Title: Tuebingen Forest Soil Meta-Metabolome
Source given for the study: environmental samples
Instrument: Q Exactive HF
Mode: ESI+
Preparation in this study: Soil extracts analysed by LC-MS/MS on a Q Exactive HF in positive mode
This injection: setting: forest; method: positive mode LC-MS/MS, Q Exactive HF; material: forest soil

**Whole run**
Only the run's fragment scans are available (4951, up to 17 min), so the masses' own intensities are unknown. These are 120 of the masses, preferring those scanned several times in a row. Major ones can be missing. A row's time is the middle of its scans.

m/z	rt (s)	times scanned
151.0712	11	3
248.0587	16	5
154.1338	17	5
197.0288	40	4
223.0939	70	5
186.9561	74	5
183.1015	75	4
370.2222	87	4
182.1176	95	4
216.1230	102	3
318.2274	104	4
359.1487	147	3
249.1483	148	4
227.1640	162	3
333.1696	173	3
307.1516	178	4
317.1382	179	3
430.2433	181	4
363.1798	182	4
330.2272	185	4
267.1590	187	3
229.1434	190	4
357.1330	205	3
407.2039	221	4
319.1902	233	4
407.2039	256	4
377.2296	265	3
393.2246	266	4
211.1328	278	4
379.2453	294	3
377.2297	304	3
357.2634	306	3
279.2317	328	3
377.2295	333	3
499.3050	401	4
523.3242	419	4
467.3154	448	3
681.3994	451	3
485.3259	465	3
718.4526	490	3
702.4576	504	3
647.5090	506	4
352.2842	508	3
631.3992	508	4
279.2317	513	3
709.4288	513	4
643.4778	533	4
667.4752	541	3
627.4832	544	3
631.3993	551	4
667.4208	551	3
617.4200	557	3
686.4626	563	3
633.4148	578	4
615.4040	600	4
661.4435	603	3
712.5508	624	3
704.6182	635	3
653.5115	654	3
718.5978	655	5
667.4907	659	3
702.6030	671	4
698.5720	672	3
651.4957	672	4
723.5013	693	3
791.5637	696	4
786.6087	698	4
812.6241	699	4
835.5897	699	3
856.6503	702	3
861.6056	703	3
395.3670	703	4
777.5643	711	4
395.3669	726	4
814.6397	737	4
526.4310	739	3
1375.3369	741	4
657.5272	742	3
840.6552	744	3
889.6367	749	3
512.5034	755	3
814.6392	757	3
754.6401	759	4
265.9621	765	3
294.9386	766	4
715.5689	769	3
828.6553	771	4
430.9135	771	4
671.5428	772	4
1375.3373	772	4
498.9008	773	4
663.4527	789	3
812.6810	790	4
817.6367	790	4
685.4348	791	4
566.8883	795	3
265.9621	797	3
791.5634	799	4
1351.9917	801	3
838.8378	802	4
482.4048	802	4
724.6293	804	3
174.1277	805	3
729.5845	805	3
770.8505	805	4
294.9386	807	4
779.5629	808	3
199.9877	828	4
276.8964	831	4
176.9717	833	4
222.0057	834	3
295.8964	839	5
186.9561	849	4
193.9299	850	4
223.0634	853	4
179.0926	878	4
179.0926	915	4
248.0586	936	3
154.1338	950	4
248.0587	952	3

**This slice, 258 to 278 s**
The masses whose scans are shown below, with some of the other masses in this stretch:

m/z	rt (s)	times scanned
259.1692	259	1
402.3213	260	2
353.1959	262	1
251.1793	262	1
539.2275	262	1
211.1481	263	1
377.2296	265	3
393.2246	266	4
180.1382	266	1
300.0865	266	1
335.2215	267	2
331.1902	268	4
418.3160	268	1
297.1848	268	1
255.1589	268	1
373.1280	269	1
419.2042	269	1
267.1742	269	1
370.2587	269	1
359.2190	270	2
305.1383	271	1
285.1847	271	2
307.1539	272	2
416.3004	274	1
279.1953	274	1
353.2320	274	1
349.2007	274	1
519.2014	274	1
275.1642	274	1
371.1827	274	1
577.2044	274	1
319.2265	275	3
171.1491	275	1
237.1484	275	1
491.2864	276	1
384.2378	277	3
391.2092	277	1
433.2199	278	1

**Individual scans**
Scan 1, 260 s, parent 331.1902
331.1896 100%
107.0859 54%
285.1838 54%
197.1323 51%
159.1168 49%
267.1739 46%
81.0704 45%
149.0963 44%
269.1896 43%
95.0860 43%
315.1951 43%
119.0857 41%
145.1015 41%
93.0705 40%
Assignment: Composition C20H27O4+; not identified further.
Peak assignments:
  81.0704 C6H9+
  93.0705 C7H9+
  95.0860 C7H11+
  107.0859 C8H11+
  119.0857 C9H11+
  197.1323 C15H17+
  267.1739 C19H23O+ (loss of CH2O2 + H2O)
  269.1896 C19H25O+ (loss of CH2O3)
  331.1896 C20H27O4+ (precursor)

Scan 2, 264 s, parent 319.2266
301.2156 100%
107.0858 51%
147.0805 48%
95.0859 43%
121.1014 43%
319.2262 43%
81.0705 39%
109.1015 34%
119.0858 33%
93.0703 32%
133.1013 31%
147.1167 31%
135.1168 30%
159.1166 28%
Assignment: Composition C20H31O3+; not identified further.
Peak assignments:
  81.0705 C6H9+
  93.0703 C7H9+
  95.0859 C7H11+
  107.0858 C8H11+
  109.1015 C8H13+
  119.0858 C9H11+
  147.0805 C10H11O+
  301.2156 C20H29O2+ (loss of H2O)
  319.2262 C20H31O3+ (precursor)

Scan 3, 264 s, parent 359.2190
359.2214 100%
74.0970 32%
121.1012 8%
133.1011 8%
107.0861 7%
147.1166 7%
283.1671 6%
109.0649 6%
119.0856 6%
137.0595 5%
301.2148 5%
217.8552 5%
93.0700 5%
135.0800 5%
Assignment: C20H32NaO4+; most likely C20H32O4 as [M+Na]+. No structure assigned.
Peak assignments:
  93.0700 C7H9+
  107.0861 C8H11+
  109.0649 C7H9O+
  119.0856 C9H11+
  135.0800 C9H11O+
  137.0595 C8H9O2+
  283.1671 C17H24NaO2+ (loss of C3H8O2)
  301.2148 C18H30NaO2+ (loss of C2H2O2)
  359.2214 C20H32NaO4+ (precursor)

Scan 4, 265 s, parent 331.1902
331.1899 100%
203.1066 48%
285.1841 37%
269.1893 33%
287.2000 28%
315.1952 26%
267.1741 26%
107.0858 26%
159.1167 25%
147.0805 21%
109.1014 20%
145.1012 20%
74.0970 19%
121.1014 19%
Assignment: Composition C20H27O4+; not identified further.
Peak assignments:
  107.0858 C8H11+
  109.1014 C8H13+
  147.0805 C10H11O+
  203.1066 C13H15O2+
  267.1741 C19H23O+ (loss of CH2O2 + H2O)
  287.2000 C19H27O2+ (loss of CO2)
  331.1899 C20H27O4+ (precursor)

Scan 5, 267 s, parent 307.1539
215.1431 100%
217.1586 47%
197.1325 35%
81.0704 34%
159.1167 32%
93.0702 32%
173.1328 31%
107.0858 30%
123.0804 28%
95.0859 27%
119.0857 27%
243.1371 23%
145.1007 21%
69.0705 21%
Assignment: C17H23O5+; most likely C17H22O5 as [M+H]+. No structure assigned.
Peak assignments:
  69.0705 C5H9+
  81.0704 C6H9+
  93.0702 C7H9+
  95.0859 C7H11+
  107.0858 C8H11+
  119.0857 C9H11+
  123.0804 C8H11O+
  197.1325 C15H17+
  215.1431 C15H19O+ (loss of C2H4O4)
  217.1586 C15H21O+ (loss of C2H2O4)
Chance of each structure for C17H22O5 [M+H]+:
  Tenulin, CC1CC2OC(=O)C3(C)C2C(OC3(C)O)C2(C)C(=O)C=CC12: 0.20
  CC1CCC23C4C(=O)OC2(C1)OC1OC(=O)C4C1(C)C3(C)C: 0.07
  CC(C)(C)C1C2OC(=O)C1C1(C)CC3OC34C(=O)OC2C14C: 0.06
  none of these: 0.67

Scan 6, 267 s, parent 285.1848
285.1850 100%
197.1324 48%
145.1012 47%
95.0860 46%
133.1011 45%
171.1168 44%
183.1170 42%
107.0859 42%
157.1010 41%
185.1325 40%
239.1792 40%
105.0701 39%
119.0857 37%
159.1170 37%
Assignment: Composition C19H25O2+; not identified further.
Peak assignments:
  95.0860 C7H11+
  105.0701 C8H9+
  107.0859 C8H11+
  119.0857 C9H11+
  183.1170 C14H15+
  185.1325 C14H17+
  197.1324 C15H17+ (loss of C4H8O2)
  239.1792 C18H23+ (loss of CH2O2)
  285.1850 C19H25O2+ (precursor)

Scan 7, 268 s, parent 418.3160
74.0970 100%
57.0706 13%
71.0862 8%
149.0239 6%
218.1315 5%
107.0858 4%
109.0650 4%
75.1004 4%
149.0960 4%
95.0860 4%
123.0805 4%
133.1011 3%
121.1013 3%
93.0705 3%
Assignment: Ion formula probably C22H44NO6+.
Peak assignments:
  57.0706 C4H9+
  71.0862 C5H11+
  74.0970 C4H12N+
  107.0858 C8H11+
  109.0650 C7H9O+
  149.0239 C8H5O3+

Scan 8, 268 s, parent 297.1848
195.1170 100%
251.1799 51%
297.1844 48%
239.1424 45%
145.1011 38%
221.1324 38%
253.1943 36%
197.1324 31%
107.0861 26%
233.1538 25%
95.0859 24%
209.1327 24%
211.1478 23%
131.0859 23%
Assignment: Composition C20H25O2+; not identified further.
Peak assignments:
  95.0859 C7H11+
  107.0861 C8H11+
  195.1170 C15H15+
  197.1324 C15H17+
  209.1327 C16H17+ (loss of C4H8O2)
  211.1478 C16H19+ (loss of C4H6O2)
  221.1324 C17H17+ (loss of C3H8O2)
  233.1538 C15H21O2+ (loss of C5H4)
  239.1424 C17H19O+ (loss of C3H6O)
  251.1799 C19H23+ (loss of CH2O2)
  297.1844 C20H25O2+ (precursor)

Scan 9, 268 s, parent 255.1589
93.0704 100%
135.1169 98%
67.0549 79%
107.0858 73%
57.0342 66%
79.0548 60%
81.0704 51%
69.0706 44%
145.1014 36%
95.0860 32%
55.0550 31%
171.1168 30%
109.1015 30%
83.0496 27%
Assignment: Composition C14H23O4+; not identified further.
Peak assignments:
  55.0550 C4H7+
  57.0342 C3H5O+
  67.0549 C5H7+
  69.0706 C5H9+
  79.0548 C6H7+
  81.0704 C6H9+
  83.0496 C5H7O+
  93.0704 C7H9+
  95.0860 C7H11+
  107.0858 C8H11+
  109.1015 C8H13+

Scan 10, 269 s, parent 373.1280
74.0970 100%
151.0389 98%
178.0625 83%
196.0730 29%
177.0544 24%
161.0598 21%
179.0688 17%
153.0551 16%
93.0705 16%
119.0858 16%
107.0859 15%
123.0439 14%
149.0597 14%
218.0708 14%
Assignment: Ion formula probably C20H21O7+.
Peak assignments:
  93.0705 C7H9+
  107.0859 C8H11+
  119.0858 C9H11+
  123.0439 C7H7O2+
  149.0597 C9H9O2+
  151.0389 C8H7O3+
  153.0551 C8H9O3+
  161.0598 C10H9O2+
  177.0544 C10H9O3+
  178.0625 C10H10O3+•
  196.0730 C10H12O4+•

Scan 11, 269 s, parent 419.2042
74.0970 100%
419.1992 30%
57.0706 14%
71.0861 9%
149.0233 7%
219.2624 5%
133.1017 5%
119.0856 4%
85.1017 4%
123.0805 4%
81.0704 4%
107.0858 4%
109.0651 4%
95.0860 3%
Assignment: Ion formula probably C21H32NaO7+. This ion alone may not settle the call. Some main peaks are unassigned, so the spectrum may be mixed.

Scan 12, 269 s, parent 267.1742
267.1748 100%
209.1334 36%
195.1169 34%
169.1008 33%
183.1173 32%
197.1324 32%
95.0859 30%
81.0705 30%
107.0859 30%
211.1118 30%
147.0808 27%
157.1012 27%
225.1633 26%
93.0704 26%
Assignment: Ion formula probably C19H23O+.
Peak assignments:
  81.0705 C6H9+
  93.0704 C7H9+
  95.0859 C7H11+
  107.0859 C8H11+
  147.0808 C10H11O+
  169.1008 C13H13+ (loss of C6H10O)
  183.1173 C14H15+ (loss of C5H8O)
  195.1169 C15H15+ (loss of C4H8O)
  197.1324 C15H17+ (loss of C4H6O)
  209.1334 C16H17+ (loss of C3H6O)
  211.1118 C15H15O+ (loss of C4H8)
  225.1633 C17H21+ (loss of C2H2O)
  267.1748 C19H23O+ (precursor)

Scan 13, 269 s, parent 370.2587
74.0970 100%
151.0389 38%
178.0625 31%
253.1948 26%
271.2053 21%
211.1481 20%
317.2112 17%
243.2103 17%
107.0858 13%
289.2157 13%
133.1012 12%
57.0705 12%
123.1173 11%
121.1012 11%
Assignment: Ion formula probably C20H36NO5+.
Peak assignments:
  57.0705 C4H9+
  74.0970 C4H12N+
  107.0858 C8H11+
  151.0389 C8H7O3+
  178.0625 C10H10O3+•
  243.2103 C18H27+
  253.1948 C19H25+
  271.2053 C19H27O+
  289.2157 C19H29O2+
  317.2112 C20H29O3+ (loss of 2 H2O + NH3)

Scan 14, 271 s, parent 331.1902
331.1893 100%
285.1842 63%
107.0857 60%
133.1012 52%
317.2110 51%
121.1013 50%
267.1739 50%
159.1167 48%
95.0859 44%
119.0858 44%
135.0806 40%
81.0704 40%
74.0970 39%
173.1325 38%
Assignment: Composition C20H27O4+; not identified further.
Peak assignments:
  81.0704 C6H9+
  95.0859 C7H11+
  107.0857 C8H11+
  119.0858 C9H11+
  135.0806 C9H11O+
  267.1739 C19H23O+ (loss of CH2O2 + H2O)
  331.1893 C20H27O4+ (precursor)

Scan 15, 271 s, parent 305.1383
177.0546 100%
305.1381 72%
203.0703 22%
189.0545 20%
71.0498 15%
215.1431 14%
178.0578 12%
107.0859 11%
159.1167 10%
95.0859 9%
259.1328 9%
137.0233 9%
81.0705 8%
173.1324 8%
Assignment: Composition C17H21O5+; not identified further.
Peak assignments:
  71.0498 C4H7O+
  81.0705 C6H9+
  95.0859 C7H11+
  107.0859 C8H11+
  137.0233 C7H5O3+
  177.0546 C10H9O3+
  189.0545 C11H9O3+
  203.0703 C12H11O3+
  215.1431 C15H19O+ (loss of C2H2O4)
  259.1328 C16H19O3+ (loss of CH2O2)
  305.1381 C17H21O5+ (precursor)

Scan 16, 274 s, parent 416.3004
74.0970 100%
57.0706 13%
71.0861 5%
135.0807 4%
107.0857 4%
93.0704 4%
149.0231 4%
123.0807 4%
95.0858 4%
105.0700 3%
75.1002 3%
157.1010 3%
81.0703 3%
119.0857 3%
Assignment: Ion formula probably C22H42NO6+.
Peak assignments:
  57.0706 C4H9+
  71.0861 C5H11+
  93.0704 C7H9+
  107.0857 C8H11+
  135.0807 C9H11O+

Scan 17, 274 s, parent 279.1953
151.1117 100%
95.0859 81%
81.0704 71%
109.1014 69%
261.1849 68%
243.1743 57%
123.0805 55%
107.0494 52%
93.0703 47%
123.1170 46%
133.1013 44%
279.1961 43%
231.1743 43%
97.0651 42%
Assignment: Composition C17H27O3+; not identified further.
Peak assignments:
  81.0704 C6H9+
  93.0703 C7H9+
  95.0859 C7H11+
  97.0651 C6H9O+
  107.0494 C7H7O+
  109.1014 C8H13+
  123.0805 C8H11O+
  151.1117 C10H15O+
  231.1743 C16H23O+ (loss of CH4O2)
  243.1743 C17H23O+ (loss of 2 H2O)
  261.1849 C17H25O2+ (loss of H2O)
  279.1961 C17H27O3+ (precursor)

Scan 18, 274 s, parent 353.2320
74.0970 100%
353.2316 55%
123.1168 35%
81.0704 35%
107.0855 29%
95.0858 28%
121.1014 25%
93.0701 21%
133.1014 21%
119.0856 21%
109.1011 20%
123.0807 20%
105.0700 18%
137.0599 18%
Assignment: C20H33O5+; most likely C20H32O5 as [M+H]+. No structure assigned.
Peak assignments:
  81.0704 C6H9+
  93.0701 C7H9+
  95.0858 C7H11+
  105.0700 C8H9+
  107.0855 C8H11+
  109.1011 C8H13+
  119.0856 C9H11+
  123.0807 C8H11O+
  137.0599 C8H9O2+
  353.2316 C20H33O5+ (precursor)

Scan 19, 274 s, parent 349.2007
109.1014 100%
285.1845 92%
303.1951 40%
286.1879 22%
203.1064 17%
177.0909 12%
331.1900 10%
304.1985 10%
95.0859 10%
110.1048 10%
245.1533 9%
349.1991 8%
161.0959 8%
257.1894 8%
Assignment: C20H29O5+; most likely C20H28O5 as [M+H]+. No structure assigned.
Peak assignments:
  95.0859 C7H11+
  109.1014 C8H13+
  161.0959 C11H13O+
  177.0909 C11H13O2+
  203.1064 C13H15O2+
  245.1533 C16H21O2+
  257.1894 C18H25O+ (loss of C2H4O4)
  285.1845 C19H25O2+ (loss of CH2O2 + H2O)
  303.1951 C19H27O3+ (loss of CH2O2)
  331.1900 C20H27O4+ (loss of H2O)
  349.1991 C20H29O5+ (precursor)

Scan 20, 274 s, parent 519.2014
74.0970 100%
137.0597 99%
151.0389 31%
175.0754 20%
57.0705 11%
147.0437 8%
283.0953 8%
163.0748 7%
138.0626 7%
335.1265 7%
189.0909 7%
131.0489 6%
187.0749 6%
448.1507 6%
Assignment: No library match. No confident formula. Small ions: 131.0489 C9H7O+.

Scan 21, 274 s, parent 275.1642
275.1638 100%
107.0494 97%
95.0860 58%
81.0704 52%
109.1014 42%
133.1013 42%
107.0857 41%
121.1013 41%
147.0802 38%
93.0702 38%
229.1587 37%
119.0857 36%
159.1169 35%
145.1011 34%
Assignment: Composition C17H23O3+; not identified further.
Peak assignments:
  81.0704 C6H9+
  93.0702 C7H9+
  95.0860 C7H11+
  107.0494 C7H7O+
  107.0857 C8H11+
  109.1014 C8H13+
  119.0857 C9H11+
  147.0802 C10H11O+
  229.1587 C16H21O+ (loss of CH2O2)
  275.1638 C17H23O3+ (precursor)

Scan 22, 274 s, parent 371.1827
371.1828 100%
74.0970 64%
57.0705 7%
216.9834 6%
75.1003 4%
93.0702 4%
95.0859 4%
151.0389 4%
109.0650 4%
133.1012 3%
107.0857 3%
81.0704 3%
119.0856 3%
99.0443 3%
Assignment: C20H28NaO5+; most likely C20H28O5 as [M+Na]+. No structure assigned.

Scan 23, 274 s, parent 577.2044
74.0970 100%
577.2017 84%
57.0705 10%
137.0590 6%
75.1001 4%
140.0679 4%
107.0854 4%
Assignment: Ion formula probably C30H34NaO10+. A better scan would help confirm this. Some main peaks are unassigned, so the spectrum may be mixed.

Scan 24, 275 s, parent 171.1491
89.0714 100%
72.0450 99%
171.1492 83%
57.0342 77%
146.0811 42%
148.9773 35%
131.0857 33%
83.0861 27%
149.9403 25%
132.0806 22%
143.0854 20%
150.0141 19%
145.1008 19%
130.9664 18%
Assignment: C9H19N2O+; most likely C9H18N2O as [M+H]+. No structure assigned.
Peak assignments:
  57.0342 C3H5O+
  72.0450 C3H6NO+ (loss of C6H13N)
  83.0861 C6H11+ (loss of C3H8N2O)
  89.0714 C3H9N2O+ (loss of C6H10)
  171.1492 C9H19N2O+ (precursor)

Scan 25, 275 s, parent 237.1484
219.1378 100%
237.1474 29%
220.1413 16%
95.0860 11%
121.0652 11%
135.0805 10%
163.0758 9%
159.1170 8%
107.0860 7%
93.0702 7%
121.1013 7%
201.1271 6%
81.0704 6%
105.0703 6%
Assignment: C14H21O3+; most likely C14H20O3 as [M+H]+. No structure assigned.
Peak assignments:
  81.0704 C6H9+
  93.0702 C7H9+
  95.0860 C7H11+
  105.0703 C8H9+
  107.0860 C8H11+
  121.0652 C8H9O+
  135.0805 C9H11O+
  163.0758 C10H11O2+ (loss of C4H10O)
  201.1271 C14H17O+ (loss of 2 H2O)
  219.1378 C14H19O2+ (loss of H2O)
  237.1474 C14H21O3+ (precursor)

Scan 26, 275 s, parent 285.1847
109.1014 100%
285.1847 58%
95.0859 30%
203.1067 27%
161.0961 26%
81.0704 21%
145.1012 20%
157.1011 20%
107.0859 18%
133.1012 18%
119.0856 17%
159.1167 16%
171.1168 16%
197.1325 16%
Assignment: Composition C19H25O2+; not identified further.
Peak assignments:
  81.0704 C6H9+
  95.0859 C7H11+
  107.0859 C8H11+
  109.1014 C8H13+
  119.0856 C9H11+
  161.0961 C11H13O+
  197.1325 C15H17+ (loss of C4H8O2)
  203.1067 C13H15O2+ (loss of C6H10)
  285.1847 C19H25O2+ (precursor)

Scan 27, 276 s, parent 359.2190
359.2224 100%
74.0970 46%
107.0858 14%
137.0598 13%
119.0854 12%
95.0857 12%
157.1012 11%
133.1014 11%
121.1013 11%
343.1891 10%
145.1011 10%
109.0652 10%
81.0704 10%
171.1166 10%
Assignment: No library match. No confident formula. Small ions: 137.0598 C8H9O2+, 119.0854 C9H11+, 109.0652 C7H9O+, 107.0858 C8H11+, 95.0857 C7H11+, 81.0704 C6H9+.

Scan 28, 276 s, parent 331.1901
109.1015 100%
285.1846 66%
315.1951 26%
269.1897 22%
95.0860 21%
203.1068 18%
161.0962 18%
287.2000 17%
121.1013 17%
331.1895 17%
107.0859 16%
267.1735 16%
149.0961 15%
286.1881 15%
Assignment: Composition C20H27O4+; not identified further.
Peak assignments:
  95.0860 C7H11+
  107.0859 C8H11+
  109.1015 C8H13+
  161.0962 C11H13O+
  203.1068 C13H15O2+
  269.1897 C19H25O+ (loss of CH2O3)
  285.1846 C19H25O2+ (loss of CH2O2)
  287.2000 C19H27O2+ (loss of CO2)
  331.1895 C20H27O4+ (precursor)

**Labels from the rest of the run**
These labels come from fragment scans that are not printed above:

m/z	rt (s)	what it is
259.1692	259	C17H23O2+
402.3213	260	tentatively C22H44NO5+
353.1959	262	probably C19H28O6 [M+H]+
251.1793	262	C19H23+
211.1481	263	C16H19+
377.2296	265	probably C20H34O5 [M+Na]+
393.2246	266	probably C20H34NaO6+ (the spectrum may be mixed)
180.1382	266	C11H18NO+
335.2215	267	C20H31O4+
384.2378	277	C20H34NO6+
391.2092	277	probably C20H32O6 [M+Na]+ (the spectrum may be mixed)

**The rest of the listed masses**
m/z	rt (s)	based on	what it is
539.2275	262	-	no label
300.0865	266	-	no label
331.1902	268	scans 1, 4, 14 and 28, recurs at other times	C20H27O4+ (perhaps background, or a peak's tail)
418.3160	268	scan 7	tentatively C22H44NO6+
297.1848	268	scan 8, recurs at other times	C20H25O2+ (perhaps background, or a peak's tail)
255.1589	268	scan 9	C14H23O4+
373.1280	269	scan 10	tentatively C20H21O7+
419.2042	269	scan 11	tentatively C21H32NaO7+ (the spectrum may be mixed)
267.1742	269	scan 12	tentatively C19H23O+
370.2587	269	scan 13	tentatively C20H36NO5+
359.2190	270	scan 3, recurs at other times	probably C20H32O4 [M+Na]+ (perhaps background, or a peak's tail)
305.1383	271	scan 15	C17H21O5+
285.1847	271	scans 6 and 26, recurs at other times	C19H25O2+ (perhaps background, or a peak's tail)
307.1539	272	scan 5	probably C17H22O5 [M+H]+
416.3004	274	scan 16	tentatively C22H42NO6+
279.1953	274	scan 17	C17H27O3+
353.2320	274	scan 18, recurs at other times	probably C20H32O5 [M+H]+ (perhaps background, or a peak's tail)
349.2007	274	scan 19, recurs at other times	probably C20H28O5 [M+H]+ (perhaps background, or a peak's tail)
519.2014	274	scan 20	no label
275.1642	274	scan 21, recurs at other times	C17H23O3+ (perhaps background, or a peak's tail)
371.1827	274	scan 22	probably C20H28O5 [M+Na]+
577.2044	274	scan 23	tentatively C30H34NaO10+ (the spectrum may be mixed)
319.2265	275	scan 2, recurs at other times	C20H31O3+ (perhaps background, or a peak's tail)
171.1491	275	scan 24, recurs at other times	probably C9H18N2O [M+H]+ (perhaps background, or a peak's tail)
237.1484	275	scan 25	probably C14H20O3 [M+H]+
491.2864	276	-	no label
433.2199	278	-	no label